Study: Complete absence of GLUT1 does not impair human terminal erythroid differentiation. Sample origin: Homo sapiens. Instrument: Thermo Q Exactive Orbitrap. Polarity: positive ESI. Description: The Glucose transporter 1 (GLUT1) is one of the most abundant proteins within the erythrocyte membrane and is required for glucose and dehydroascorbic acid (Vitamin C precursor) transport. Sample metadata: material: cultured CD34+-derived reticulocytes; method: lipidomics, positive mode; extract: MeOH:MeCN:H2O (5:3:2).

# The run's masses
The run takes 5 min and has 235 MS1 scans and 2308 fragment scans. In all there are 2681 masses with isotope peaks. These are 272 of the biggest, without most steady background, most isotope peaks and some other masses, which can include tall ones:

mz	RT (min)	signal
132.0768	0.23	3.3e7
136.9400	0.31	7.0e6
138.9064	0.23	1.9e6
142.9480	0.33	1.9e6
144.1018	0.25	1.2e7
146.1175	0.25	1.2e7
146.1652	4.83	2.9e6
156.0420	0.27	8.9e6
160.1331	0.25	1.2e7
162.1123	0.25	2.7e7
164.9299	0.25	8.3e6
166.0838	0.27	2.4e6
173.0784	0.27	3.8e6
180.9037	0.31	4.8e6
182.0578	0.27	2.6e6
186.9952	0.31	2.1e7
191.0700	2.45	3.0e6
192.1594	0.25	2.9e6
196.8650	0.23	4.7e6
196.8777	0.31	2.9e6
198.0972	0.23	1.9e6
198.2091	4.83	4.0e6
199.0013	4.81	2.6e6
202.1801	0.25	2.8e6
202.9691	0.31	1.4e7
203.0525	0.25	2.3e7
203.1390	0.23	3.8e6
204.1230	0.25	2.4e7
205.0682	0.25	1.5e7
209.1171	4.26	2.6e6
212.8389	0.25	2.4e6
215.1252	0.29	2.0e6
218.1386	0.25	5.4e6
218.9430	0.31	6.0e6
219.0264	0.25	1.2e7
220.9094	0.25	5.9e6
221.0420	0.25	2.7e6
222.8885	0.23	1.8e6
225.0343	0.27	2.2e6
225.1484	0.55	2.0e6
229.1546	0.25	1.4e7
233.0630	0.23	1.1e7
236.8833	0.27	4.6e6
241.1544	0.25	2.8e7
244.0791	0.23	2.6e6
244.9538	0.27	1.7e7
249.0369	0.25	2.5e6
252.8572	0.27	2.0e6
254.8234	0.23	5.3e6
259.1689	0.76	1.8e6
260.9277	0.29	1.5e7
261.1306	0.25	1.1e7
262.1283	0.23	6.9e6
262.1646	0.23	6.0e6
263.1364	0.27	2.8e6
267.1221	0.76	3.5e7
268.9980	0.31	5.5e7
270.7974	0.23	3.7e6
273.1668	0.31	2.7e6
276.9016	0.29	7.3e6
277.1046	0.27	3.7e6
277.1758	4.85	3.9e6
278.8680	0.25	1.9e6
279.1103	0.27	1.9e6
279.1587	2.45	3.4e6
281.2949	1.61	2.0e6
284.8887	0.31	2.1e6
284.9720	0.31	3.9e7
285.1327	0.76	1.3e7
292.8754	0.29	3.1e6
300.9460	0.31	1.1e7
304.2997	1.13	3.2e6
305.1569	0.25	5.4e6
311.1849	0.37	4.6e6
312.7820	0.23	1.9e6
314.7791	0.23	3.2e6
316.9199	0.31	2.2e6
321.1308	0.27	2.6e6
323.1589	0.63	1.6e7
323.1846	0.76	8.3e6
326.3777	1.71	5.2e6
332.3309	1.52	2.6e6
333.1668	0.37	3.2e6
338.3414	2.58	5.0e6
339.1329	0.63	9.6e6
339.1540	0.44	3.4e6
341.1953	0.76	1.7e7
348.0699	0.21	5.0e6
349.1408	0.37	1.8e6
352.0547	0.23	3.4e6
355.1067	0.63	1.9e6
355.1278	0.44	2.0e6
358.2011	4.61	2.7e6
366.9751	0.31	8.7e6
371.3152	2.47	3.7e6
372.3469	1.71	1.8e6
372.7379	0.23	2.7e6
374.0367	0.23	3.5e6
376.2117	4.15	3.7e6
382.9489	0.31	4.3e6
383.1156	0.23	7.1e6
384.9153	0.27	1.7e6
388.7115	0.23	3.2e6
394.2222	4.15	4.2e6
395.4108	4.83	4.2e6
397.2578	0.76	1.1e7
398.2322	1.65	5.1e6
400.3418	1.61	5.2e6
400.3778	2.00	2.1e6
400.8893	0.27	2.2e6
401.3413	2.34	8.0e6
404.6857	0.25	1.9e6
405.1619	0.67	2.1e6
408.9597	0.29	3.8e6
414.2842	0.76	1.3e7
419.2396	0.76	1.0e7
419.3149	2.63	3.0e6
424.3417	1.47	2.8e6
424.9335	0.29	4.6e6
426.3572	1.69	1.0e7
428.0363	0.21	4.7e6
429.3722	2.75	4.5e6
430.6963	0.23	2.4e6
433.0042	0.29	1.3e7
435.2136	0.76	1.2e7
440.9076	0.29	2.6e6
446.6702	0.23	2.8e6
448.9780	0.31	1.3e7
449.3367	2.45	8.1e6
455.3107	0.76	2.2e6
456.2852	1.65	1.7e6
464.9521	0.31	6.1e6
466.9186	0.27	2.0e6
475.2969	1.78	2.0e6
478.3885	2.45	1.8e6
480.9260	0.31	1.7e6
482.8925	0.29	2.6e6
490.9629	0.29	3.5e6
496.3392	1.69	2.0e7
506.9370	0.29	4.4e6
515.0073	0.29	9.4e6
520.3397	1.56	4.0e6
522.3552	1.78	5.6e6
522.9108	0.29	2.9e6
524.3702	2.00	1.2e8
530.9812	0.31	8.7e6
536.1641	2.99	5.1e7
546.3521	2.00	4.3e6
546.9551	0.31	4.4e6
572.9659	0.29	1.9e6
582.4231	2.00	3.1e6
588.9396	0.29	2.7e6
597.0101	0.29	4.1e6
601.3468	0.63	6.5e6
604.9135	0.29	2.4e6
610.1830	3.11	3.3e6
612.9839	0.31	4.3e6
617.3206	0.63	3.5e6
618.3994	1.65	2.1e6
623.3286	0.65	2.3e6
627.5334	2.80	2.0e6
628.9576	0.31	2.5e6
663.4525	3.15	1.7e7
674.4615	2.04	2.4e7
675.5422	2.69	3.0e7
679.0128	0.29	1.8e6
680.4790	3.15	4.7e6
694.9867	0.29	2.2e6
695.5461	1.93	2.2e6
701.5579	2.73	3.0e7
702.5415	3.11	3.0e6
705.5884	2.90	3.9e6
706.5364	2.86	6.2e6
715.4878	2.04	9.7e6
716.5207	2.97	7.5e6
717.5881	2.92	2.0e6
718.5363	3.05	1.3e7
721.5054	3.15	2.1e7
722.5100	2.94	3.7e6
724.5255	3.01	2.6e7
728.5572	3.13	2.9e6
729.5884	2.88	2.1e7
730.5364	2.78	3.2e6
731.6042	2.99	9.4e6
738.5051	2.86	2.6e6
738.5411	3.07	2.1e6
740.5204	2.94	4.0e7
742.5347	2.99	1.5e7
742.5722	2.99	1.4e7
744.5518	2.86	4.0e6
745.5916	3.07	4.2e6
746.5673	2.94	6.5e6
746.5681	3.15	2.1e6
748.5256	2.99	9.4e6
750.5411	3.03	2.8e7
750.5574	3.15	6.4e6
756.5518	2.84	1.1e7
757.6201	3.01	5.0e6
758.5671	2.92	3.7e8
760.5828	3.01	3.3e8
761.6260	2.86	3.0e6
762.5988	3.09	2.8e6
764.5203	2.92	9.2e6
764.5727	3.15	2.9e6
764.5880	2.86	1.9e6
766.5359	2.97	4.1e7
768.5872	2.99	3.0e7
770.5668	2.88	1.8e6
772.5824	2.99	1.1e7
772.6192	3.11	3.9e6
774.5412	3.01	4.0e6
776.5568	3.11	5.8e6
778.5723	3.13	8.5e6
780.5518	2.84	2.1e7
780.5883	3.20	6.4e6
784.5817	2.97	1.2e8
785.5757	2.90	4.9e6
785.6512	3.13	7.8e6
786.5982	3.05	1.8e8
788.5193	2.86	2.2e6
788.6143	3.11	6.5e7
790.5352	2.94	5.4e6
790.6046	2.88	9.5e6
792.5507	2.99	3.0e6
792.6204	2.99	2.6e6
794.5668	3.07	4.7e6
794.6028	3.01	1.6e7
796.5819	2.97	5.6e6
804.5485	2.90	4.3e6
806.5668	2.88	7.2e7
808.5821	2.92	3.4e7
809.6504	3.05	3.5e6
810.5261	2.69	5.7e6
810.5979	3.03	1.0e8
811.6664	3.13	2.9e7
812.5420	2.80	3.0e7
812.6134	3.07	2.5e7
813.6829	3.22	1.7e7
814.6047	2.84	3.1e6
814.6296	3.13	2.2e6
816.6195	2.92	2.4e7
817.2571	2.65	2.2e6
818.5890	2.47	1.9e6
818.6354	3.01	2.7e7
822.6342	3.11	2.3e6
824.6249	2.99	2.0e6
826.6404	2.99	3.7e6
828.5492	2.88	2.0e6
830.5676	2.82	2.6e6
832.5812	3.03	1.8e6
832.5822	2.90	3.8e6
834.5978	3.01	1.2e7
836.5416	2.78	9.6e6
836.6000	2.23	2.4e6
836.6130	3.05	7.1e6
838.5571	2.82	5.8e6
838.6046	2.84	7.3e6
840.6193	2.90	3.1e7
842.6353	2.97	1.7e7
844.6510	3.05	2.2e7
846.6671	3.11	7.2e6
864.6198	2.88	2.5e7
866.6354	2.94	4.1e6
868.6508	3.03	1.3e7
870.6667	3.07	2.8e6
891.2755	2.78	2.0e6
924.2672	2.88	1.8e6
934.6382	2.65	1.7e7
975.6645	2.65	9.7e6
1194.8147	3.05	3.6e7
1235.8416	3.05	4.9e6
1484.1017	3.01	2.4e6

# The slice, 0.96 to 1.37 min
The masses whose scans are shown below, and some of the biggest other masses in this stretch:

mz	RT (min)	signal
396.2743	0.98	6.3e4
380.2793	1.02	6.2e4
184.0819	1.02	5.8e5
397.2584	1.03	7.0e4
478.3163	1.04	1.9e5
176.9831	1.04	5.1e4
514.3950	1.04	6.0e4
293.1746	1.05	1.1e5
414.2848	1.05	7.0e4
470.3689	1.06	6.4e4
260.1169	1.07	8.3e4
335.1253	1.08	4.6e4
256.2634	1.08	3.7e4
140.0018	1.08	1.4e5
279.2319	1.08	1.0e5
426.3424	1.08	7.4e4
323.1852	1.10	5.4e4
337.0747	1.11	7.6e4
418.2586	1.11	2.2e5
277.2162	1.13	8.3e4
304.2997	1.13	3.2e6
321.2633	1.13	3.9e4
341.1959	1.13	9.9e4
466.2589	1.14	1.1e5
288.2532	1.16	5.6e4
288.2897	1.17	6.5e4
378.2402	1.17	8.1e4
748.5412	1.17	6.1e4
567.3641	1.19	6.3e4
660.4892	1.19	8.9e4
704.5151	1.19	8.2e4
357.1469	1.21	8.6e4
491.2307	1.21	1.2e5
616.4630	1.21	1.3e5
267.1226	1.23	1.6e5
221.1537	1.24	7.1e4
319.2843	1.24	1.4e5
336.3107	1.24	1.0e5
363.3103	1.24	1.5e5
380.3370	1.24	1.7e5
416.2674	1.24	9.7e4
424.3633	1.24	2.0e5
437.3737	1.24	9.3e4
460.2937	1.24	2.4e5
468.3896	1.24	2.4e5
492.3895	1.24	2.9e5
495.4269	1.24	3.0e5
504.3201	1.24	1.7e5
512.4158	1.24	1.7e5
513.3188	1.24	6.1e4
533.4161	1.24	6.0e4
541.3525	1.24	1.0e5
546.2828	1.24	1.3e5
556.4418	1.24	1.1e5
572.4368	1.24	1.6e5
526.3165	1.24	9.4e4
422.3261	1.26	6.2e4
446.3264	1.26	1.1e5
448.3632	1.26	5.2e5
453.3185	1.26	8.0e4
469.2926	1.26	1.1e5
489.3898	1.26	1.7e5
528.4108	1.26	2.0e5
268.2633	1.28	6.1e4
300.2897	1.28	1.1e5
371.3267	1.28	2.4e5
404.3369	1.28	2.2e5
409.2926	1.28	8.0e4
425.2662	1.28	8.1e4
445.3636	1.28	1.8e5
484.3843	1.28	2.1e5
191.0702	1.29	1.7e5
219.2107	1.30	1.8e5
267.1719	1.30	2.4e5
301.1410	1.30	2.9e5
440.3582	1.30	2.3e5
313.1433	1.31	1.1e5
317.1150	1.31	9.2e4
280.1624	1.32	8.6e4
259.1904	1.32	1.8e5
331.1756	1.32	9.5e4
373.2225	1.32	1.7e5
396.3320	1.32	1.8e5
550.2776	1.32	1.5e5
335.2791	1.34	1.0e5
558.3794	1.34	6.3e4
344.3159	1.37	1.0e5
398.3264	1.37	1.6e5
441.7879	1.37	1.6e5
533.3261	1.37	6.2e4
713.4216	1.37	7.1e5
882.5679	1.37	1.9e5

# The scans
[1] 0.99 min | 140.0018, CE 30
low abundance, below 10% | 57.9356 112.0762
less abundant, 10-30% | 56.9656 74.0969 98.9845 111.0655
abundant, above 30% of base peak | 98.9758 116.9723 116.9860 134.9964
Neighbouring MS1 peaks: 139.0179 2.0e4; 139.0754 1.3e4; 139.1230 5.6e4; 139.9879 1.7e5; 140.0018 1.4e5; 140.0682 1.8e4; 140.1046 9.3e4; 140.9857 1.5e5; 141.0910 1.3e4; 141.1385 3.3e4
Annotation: Reads as inorganic or metal-containing ion. This scan alone may not settle the call. The spectrum may be mixed.

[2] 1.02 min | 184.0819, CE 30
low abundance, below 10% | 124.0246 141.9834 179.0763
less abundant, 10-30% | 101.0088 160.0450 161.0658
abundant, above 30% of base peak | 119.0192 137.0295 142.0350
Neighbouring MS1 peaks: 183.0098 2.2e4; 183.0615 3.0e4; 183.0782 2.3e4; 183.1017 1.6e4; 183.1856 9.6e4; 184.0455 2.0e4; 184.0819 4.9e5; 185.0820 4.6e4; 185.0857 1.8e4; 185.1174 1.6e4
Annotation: Probably not a sample metabolite as such: magnesium adduct ion, MgC7H14NO3+.

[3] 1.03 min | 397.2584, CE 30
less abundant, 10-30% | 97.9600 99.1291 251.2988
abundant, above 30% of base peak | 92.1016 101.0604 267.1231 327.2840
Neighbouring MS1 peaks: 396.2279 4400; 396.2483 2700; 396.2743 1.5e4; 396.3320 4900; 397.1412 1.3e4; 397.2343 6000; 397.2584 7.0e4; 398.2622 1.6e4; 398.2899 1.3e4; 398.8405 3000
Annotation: Tentative composition C22H37O6+. Much of the strong signal is not assigned to this ion.

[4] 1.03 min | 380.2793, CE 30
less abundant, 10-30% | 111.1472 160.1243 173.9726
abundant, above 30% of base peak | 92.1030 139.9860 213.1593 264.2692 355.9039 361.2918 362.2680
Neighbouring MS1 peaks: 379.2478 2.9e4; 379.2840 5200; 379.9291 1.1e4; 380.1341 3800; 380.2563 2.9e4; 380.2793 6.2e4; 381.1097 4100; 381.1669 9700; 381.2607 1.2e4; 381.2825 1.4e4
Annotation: Tentative composition C22H38NO4+. Much of the strong signal is not assigned to this ion.

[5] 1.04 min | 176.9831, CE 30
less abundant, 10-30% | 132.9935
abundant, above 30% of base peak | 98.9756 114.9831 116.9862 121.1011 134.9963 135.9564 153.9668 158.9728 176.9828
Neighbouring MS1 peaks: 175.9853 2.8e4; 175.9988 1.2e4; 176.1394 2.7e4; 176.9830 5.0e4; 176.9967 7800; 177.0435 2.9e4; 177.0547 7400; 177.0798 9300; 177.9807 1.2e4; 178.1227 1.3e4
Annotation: Reads as inorganic or metal-containing ion. The spectrum may be mixed.

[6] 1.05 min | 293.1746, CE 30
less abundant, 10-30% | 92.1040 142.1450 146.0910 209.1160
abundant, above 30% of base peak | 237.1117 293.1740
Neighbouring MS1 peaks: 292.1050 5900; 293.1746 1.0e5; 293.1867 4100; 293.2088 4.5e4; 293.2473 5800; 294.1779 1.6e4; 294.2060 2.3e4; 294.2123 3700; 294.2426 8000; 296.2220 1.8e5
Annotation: Tentative composition C17H25O4+.

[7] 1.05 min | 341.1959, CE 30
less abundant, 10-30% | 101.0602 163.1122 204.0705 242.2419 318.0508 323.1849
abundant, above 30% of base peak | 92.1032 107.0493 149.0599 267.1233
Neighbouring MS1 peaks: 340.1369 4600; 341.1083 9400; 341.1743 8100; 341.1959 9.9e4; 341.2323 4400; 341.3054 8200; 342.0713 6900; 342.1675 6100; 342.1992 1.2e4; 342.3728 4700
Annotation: Ion C18H29O6+, likely [M+H]+ of C18H28O6; structure open. Likely class: Benzene and substituted derivatives.
Structure candidates for C18H28O6 [M+H]+, most likely first: CC(C)(C)c1cc(CCC(=O)OCC(CO)(CO)CO)ccc1O (in silico) 0.21; none of these 0.79
Peak formulas, by exact mass: m/z 101.0602 C5H9O2+; m/z 107.0493 C7H7O+; m/z 149.0599 C9H9O2+ loss of C9H20O4; m/z 163.1122 C11H15O+ loss of C7H14O5; m/z 267.1233 C14H19O5+ loss of C4H10O

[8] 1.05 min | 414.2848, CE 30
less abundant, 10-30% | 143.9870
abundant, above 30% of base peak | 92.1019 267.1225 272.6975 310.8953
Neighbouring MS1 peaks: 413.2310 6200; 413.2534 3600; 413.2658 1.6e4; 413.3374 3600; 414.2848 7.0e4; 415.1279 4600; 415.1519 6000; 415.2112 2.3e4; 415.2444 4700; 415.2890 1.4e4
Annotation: Tentative composition C22H40NO6+. This ion alone may not settle the call. Much of the strong signal is not assigned to this ion.

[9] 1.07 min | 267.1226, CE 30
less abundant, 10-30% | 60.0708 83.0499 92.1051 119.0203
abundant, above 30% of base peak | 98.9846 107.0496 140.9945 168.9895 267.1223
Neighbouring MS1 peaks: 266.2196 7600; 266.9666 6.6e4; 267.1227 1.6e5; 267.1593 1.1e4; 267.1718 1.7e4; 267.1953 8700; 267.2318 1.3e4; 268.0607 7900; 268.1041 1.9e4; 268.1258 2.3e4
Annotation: Tentative composition C14H19O5+. May be an in-source fragment. Much of the strong signal is not assigned to this ion.

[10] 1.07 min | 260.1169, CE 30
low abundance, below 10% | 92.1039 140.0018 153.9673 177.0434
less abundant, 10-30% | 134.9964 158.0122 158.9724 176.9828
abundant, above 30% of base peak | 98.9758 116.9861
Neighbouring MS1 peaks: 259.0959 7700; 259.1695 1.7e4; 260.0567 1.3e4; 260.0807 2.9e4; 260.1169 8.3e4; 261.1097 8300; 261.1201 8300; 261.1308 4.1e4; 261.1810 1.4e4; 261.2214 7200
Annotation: Probably not a sample metabolite as such: calcium adduct ion, CaC10H22NO4+.

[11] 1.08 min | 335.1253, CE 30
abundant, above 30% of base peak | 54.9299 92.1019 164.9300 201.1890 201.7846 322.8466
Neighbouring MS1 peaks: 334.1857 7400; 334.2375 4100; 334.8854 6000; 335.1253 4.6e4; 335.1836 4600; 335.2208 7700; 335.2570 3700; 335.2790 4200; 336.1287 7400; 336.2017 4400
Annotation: Composition C19H20NaO4+; not identified further. This ion alone may not settle the call. Much of the strong signal is not assigned to this ion.

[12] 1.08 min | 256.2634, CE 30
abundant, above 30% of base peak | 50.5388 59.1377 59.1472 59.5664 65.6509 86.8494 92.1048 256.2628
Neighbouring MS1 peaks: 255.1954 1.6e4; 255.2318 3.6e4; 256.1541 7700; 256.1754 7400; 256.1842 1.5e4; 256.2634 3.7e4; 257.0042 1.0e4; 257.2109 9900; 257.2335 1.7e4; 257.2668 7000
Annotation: Composition C16H34NO+; not identified further. This ion alone may not settle the call. Much of the strong signal is not assigned to this ion. The spectrum may be mixed.

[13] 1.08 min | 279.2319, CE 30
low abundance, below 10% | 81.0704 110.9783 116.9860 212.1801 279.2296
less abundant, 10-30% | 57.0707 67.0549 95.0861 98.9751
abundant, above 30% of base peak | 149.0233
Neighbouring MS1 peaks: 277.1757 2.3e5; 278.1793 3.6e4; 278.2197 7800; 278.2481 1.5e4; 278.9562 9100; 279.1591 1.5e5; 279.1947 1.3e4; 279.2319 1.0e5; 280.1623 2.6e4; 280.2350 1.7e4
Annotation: Tentative composition C18H31O2+. This spectrum alone may not be enough to confirm it. Much of the strong signal is not assigned to this ion. The spectrum may be mixed.

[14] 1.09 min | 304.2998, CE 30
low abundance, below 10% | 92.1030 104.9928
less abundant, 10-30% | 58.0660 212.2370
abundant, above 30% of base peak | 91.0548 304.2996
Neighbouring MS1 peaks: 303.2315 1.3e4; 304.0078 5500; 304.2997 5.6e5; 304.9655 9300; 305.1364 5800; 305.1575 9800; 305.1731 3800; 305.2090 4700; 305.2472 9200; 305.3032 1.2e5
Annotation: [M]+ of C21H38N: Benzododecinium, CCCCCCCCCCCC[N+](C)(C)Cc1ccccc1, or an isomer much like it. Likely class: Benzene and substituted derivatives.
Peak formulas, by exact mass: m/z 58.0660 C3H8N+; m/z 91.0548 C7H7+; m/z 212.2370 C14H30N+ loss of C7H8; m/z 304.2996 C21H38N+ (precursor)

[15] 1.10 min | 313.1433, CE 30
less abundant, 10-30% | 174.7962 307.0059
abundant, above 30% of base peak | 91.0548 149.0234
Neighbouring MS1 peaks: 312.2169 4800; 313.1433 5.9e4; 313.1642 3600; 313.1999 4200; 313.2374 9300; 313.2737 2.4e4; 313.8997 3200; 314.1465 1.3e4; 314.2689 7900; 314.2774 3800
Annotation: [M+H]+ of C19H20O4: Benzyl butyl phthalate, CCCCOC(=O)c1ccccc1C(=O)OCc1ccccc1, or an isomer much like it. Likely class: Benzene and substituted derivatives.
Peak formulas, by exact mass: m/z 91.0548 C7H7+; m/z 149.0234 C8H5O3+ loss of C11H16O

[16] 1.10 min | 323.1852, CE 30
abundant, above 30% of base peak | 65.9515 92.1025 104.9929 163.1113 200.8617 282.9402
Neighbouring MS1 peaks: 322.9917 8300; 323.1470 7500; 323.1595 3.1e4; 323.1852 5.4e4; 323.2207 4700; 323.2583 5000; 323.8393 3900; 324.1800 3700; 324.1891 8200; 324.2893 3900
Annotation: Composition C18H27O5+; not identified further. This ion alone may not settle the call. Much of the strong signal is not assigned to this ion. The spectrum may be mixed.

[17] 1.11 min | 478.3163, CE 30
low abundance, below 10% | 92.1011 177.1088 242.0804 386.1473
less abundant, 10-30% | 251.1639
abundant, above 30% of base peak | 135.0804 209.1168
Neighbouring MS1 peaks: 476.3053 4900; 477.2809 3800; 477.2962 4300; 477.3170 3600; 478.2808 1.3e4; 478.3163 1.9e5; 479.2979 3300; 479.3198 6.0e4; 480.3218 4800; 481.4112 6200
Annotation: Composition C27H44NO6+; not identified further.

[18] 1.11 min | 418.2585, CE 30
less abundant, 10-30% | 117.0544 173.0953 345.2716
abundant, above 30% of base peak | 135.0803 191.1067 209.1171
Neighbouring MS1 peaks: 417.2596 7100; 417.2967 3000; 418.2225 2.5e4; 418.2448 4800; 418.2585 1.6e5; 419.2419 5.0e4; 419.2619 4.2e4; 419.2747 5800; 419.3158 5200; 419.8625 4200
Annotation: Ion C24H36NO5+, likely [M+NH4]+ of C24H32O5; structure open. Likely class: Benzene and substituted derivatives.
Structure candidates for C24H32O5 [M+NH4]+, most likely first: CCCOCC(O)COc1ccc(C(C)(C)c2ccc(OCC3CO3)cc2)cc1 0.27; CC(C)OCC(O)COc1ccc(C(C)(C)c2ccc(OCC3CO3)cc2)cc1 (in silico) 0.16; none of these 0.57
Peak formulas, by exact mass: m/z 117.0544 C5H9O3+; m/z 135.0803 C9H11O+; m/z 191.1067 C12H15O2+; m/z 209.1171 C12H17O3+

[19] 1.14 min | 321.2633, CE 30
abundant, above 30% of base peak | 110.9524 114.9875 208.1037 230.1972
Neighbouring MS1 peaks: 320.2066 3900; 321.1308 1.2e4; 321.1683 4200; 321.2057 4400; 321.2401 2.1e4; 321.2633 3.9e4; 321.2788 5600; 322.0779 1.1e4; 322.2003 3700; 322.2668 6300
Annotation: Composition C17H37O5+; not identified further. This scan alone may not settle the call. Much of the strong signal is not assigned to this ion. The spectrum may be mixed.

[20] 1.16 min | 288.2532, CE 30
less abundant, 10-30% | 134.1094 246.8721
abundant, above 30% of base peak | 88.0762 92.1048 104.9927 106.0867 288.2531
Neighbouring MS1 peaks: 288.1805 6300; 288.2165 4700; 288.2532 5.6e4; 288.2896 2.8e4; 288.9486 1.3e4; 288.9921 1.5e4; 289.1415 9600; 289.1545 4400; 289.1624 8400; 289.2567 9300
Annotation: Tentative composition C16H34NO3+.

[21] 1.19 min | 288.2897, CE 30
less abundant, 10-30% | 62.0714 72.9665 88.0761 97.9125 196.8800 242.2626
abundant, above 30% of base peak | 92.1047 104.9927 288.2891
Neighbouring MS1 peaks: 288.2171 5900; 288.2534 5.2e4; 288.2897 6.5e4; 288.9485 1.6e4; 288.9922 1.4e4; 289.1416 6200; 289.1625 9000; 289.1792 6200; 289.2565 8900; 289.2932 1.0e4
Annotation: Tentative composition C17H38NO2+. The spectrum may be mixed.

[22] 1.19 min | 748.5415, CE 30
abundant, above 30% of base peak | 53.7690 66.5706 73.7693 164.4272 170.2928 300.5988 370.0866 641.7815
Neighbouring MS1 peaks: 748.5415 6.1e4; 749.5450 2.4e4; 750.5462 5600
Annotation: Tentative composition C36H78NO14+. This scan alone may not settle the call. Much of the strong signal is not assigned to this ion.

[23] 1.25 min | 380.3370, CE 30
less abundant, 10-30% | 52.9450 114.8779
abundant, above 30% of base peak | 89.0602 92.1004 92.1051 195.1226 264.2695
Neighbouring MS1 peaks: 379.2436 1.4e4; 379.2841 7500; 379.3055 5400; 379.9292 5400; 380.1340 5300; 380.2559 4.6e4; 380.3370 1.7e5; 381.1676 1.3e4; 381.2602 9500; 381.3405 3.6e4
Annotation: Tentative composition C20H46NO5+.
Peak formulas, by exact mass: m/z 195.1226 C8H19O5+ loss of C12H27N; m/z 264.2695 C18H34N+

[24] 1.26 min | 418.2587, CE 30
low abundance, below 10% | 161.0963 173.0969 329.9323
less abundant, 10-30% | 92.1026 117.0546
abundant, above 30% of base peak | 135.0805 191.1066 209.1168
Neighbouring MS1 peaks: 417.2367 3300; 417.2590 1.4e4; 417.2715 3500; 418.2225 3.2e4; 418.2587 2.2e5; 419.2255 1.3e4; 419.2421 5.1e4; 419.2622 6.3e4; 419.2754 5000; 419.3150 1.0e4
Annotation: Ion C24H36NO5+, likely [M+NH4]+ of C24H32O5; structure open. Likely class: Benzene and substituted derivatives.
Structure candidates for C24H32O5 [M+NH4]+, most likely first: CCCOCC(O)COc1ccc(C(C)(C)c2ccc(OCC3CO3)cc2)cc1 0.27; CC(C)OCC(O)COc1ccc(C(C)(C)c2ccc(OCC3CO3)cc2)cc1 (in silico) 0.16; none of these 0.57
Peak formulas, by exact mass: m/z 117.0546 C5H9O3+; m/z 135.0805 C9H11O+; m/z 161.0963 C11H13O+; m/z 173.0969 C12H13O+; m/z 191.1066 C12H15O2+

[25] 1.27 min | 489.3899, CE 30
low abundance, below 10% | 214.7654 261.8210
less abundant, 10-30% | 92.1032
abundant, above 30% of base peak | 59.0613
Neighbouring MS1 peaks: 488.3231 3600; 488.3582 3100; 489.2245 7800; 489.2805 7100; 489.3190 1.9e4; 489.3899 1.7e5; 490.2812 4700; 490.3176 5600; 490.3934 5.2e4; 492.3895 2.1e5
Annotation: Composition C26H53N2O6+; not identified further. This ion alone may not settle the call.
Peak formulas, by exact mass: m/z 59.0613 C2H7N2+

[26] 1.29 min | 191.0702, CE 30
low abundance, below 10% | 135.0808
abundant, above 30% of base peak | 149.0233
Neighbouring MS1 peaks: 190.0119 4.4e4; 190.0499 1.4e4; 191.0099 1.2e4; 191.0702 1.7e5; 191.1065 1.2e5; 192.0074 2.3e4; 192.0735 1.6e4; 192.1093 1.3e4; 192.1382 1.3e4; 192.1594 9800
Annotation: Composition C11H11O3+; not identified further.
Peak formulas, by exact mass: m/z 135.0808 C9H11O+ loss of C2O2; m/z 149.0233 C8H5O3+ loss of C3H6

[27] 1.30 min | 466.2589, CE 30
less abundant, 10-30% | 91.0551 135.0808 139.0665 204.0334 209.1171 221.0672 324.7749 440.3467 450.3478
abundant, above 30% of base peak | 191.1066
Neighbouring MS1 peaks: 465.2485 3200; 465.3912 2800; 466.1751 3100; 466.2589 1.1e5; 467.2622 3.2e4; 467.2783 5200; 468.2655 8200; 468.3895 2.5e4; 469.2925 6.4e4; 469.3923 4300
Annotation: Tentative composition C28H36NO5+. This scan alone may not settle the call.
Peak formulas, by exact mass: m/z 91.0551 C7H7+; m/z 135.0808 C9H11O+; m/z 191.1066 C12H15O2+; m/z 209.1171 C12H17O3+

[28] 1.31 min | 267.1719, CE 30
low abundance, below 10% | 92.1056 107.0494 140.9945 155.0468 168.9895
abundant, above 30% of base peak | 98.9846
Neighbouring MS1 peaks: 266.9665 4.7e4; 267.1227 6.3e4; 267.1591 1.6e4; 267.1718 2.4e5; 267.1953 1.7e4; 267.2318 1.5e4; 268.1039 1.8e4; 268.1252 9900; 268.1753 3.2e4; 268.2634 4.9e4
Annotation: Tentatively Tributyl phosphate, CCCCOP(=O)(OCCCC)OCCCC (C12H27O4P, [M+H]+). Likely class: Organic phosphoric acids and derivatives.
Structure candidates for C12H27O4P [M+H]+, most likely first: Tributyl phosphate, CCCCOP(=O)(OCCCC)OCCCC 0.63; Triisobutyl phosphate, CC(C)COP(=O)(OCC(C)C)OCC(C)C 0.08; none of these 0.29
Peak formulas, by exact mass: m/z 98.9846 H4O4P+ loss of C12H24; m/z 107.0494 C7H7O+; m/z 155.0468 C4H12O4P+ loss of C8H16

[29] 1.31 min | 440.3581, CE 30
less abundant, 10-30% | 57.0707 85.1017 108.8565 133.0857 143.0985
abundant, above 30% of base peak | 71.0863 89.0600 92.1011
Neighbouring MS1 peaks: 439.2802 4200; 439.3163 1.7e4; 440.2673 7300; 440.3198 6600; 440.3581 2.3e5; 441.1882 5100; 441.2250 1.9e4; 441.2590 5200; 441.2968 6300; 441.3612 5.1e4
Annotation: [M+NH4]+ of C22H46O7; a weak lead is CCCCCCCCCCOCCOCCOCCOCCOCCOCCO or something close to it. Likely class: Organooxygen compounds.
Peak formulas, by exact mass: m/z 57.0707 C4H9+; m/z 71.0863 C5H11+; m/z 85.1017 C6H13+; m/z 89.0600 C4H9O2+; m/z 133.0857 C6H13O3+

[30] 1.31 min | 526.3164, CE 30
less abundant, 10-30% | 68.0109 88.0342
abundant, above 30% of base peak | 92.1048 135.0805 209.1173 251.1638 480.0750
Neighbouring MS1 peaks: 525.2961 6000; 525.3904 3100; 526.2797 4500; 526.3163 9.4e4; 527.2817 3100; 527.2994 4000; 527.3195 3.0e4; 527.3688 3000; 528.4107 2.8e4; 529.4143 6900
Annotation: Tentative composition C31H44NO6+.

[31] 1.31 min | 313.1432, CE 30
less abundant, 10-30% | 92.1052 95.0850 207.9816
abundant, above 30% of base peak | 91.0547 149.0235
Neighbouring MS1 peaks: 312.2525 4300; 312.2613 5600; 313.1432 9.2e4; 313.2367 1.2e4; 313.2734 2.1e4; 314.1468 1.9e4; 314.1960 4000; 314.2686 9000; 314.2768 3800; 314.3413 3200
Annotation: [M+H]+ of C19H20O4: Benzyl butyl phthalate, CCCCOC(=O)c1ccccc1C(=O)OCc1ccccc1, or an isomer much like it. Likely class: Benzene and substituted derivatives.
Peak formulas, by exact mass: m/z 91.0547 C7H7+; m/z 95.0850 C7H11+; m/z 149.0235 C8H5O3+ loss of C11H16O

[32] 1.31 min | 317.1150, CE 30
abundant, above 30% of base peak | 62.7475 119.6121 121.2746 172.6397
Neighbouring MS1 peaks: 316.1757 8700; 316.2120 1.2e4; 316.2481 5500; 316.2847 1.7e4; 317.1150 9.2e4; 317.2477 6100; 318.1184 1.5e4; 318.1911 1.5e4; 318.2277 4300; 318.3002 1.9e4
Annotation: Composition C16H22KO4+; not identified further. This ion alone may not settle the call. Much of the strong signal is not assigned to this ion.

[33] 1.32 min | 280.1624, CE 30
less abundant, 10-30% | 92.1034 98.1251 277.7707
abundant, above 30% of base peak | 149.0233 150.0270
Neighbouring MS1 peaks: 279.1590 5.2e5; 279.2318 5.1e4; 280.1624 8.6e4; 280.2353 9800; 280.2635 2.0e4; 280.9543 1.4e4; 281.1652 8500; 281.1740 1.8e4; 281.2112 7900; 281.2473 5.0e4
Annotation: Composition C16H23O4+; not identified further. The selected precursor is its M+1 isotope peak.

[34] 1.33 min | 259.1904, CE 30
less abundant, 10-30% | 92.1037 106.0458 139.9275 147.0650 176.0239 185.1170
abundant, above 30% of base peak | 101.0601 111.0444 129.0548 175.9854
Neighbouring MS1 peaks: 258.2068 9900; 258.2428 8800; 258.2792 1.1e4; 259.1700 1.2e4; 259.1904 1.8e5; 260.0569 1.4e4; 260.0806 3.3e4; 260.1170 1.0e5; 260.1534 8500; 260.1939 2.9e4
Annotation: Ion C14H27O4+, likely [M+H]+ of C14H26O4; structure open. Likely class: Fatty Acyls.
Peak formulas, by exact mass: m/z 101.0601 C5H9O2+ loss of C9H18O2; m/z 111.0444 C6H7O2+; m/z 129.0548 C6H9O3+ loss of C8H18O; m/z 147.0650 C6H11O4+ loss of C8H16; m/z 185.1170 C10H17O3+ loss of C4H10O

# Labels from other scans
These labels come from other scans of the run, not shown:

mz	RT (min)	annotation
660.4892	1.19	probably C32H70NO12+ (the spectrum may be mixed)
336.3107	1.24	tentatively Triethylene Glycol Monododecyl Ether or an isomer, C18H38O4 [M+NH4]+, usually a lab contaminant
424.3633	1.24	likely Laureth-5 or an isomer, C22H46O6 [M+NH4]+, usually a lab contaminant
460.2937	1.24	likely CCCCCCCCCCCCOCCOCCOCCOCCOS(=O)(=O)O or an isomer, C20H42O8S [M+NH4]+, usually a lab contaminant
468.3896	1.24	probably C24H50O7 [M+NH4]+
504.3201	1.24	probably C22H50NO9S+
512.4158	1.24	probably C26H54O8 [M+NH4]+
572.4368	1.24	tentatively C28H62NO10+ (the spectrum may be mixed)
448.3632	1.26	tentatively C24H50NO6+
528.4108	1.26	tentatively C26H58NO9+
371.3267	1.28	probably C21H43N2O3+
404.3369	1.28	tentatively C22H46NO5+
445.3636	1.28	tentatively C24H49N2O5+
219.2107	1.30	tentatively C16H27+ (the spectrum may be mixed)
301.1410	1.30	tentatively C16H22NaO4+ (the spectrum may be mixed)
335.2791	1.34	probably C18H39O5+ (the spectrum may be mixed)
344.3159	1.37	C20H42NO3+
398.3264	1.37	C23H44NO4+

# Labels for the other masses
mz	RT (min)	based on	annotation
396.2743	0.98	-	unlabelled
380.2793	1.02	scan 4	tentatively C22H38NO4+ (the spectrum may be mixed)
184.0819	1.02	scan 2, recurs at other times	probably a magnesium adduct ion (perhaps background, or a peak's tail)
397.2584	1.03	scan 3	tentatively C22H37O6+ (the spectrum may be mixed)
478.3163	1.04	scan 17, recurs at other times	probably C27H44NO6+ (perhaps background, or a peak's tail)
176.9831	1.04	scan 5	probably an inorganic or metal-containing ion
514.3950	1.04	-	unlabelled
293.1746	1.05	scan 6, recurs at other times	tentatively C17H25O4+ (perhaps background, or a peak's tail)
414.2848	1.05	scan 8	tentatively C22H40NO6+ (the spectrum may be mixed)
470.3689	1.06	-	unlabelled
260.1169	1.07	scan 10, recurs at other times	probably a calcium adduct ion (perhaps background, or a peak's tail)
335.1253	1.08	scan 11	probably C19H20NaO4+ (the spectrum may be mixed)
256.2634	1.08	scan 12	probably C16H34NO+ (the spectrum may be mixed)
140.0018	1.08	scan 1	probably an inorganic or metal-containing ion
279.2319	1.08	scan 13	tentatively C18H31O2+ (the spectrum may be mixed)
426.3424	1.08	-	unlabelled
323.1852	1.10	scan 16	probably C18H27O5+ (the spectrum may be mixed)
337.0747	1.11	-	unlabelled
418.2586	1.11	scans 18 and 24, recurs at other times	probably C24H32O5 [M+NH4]+ (perhaps background, or a peak's tail)
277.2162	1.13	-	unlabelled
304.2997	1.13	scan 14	Benzododecinium or an isomer, C21H38N [M]+, usually a lab contaminant
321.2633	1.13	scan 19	probably C17H37O5+ (the spectrum may be mixed)
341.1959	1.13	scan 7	probably C18H28O6 [M+H]+
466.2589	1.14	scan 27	tentatively C28H36NO5+
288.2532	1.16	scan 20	tentatively C16H34NO3+
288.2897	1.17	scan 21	tentatively C17H38NO2+ (the spectrum may be mixed)
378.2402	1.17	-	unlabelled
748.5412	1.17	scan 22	tentatively C36H78NO14+ (the spectrum may be mixed)
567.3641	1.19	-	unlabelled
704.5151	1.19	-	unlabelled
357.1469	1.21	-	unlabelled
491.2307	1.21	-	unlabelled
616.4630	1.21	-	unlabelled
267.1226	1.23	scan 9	tentatively C14H19O5+ (the spectrum may be mixed)
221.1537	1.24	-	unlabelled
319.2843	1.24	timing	probably [M+H]+ of the molecule that gives 336.3107 (tentatively Triethylene Glycol Monododecyl Ether or an isomer), usually a lab contaminant
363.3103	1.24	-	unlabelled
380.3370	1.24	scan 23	tentatively C20H46NO5+
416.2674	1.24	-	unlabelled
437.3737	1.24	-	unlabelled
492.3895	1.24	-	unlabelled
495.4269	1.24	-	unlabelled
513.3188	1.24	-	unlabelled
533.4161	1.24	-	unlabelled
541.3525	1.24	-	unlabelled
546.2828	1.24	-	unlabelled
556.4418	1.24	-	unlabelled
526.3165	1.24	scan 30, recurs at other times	tentatively C31H44NO6+ (perhaps background, or a peak's tail)
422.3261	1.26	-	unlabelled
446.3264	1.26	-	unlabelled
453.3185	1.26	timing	probably [M+Na]+ of the molecule that gives 448.3632 (tentatively C24H46O6)
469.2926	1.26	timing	probably [M+K]+ of the molecule that gives 448.3632 (tentatively C24H46O6)
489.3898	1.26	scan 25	probably C26H53N2O6+
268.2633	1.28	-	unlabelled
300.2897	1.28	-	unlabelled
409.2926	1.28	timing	probably [M+Na]+ of the molecule that gives 404.3369 (tentatively C22H42O5)
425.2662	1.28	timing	probably [M+K]+ of the molecule that gives 404.3369 (tentatively C22H42O5)
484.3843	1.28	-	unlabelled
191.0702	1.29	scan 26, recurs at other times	C11H11O3+ (perhaps background, or a peak's tail)
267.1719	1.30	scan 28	tentatively Tributyl phosphate, C12H27O4P [M+H]+, usually a lab contaminant
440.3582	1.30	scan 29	tentatively CCCCCCCCCCOCCOCCOCCOCCOCCOCCO or an isomer, C22H46O7 [M+NH4]+, usually a lab contaminant
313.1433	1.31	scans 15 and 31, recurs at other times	Benzyl butyl phthalate or an isomer, C19H20O4 [M+H]+, usually a lab contaminant (perhaps background, or a peak's tail)
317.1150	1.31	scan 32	probably C16H22KO4+ (the spectrum may be mixed)
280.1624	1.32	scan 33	perhaps an isotope peak of C16H23O4+
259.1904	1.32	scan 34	probably C14H26O4 [M+H]+
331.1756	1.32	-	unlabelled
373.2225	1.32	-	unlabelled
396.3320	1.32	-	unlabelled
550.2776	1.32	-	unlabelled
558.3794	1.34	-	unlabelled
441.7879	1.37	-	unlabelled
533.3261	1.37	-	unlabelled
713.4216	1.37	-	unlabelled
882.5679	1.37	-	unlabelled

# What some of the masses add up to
- At 1.24 min, 2 masses probably come from one molecule, tentatively Triethylene Glycol Monododecyl Ether or an isomer (C18H38O4), usually a lab contaminant: 336.3107 [M+NH4]+ and 319.2843 [M+H]+.
- At 1.26 min, 3 masses probably come from one molecule, C24H46O6: 448.3632 [M+NH4]+, 453.3185 [M+Na]+ and 469.2926 [M+K]+.
- At 1.28 min, 3 masses probably come from one molecule, C22H42O5: 404.3369 [M+NH4]+, 409.2926 [M+Na]+ and 425.2662 [M+K]+.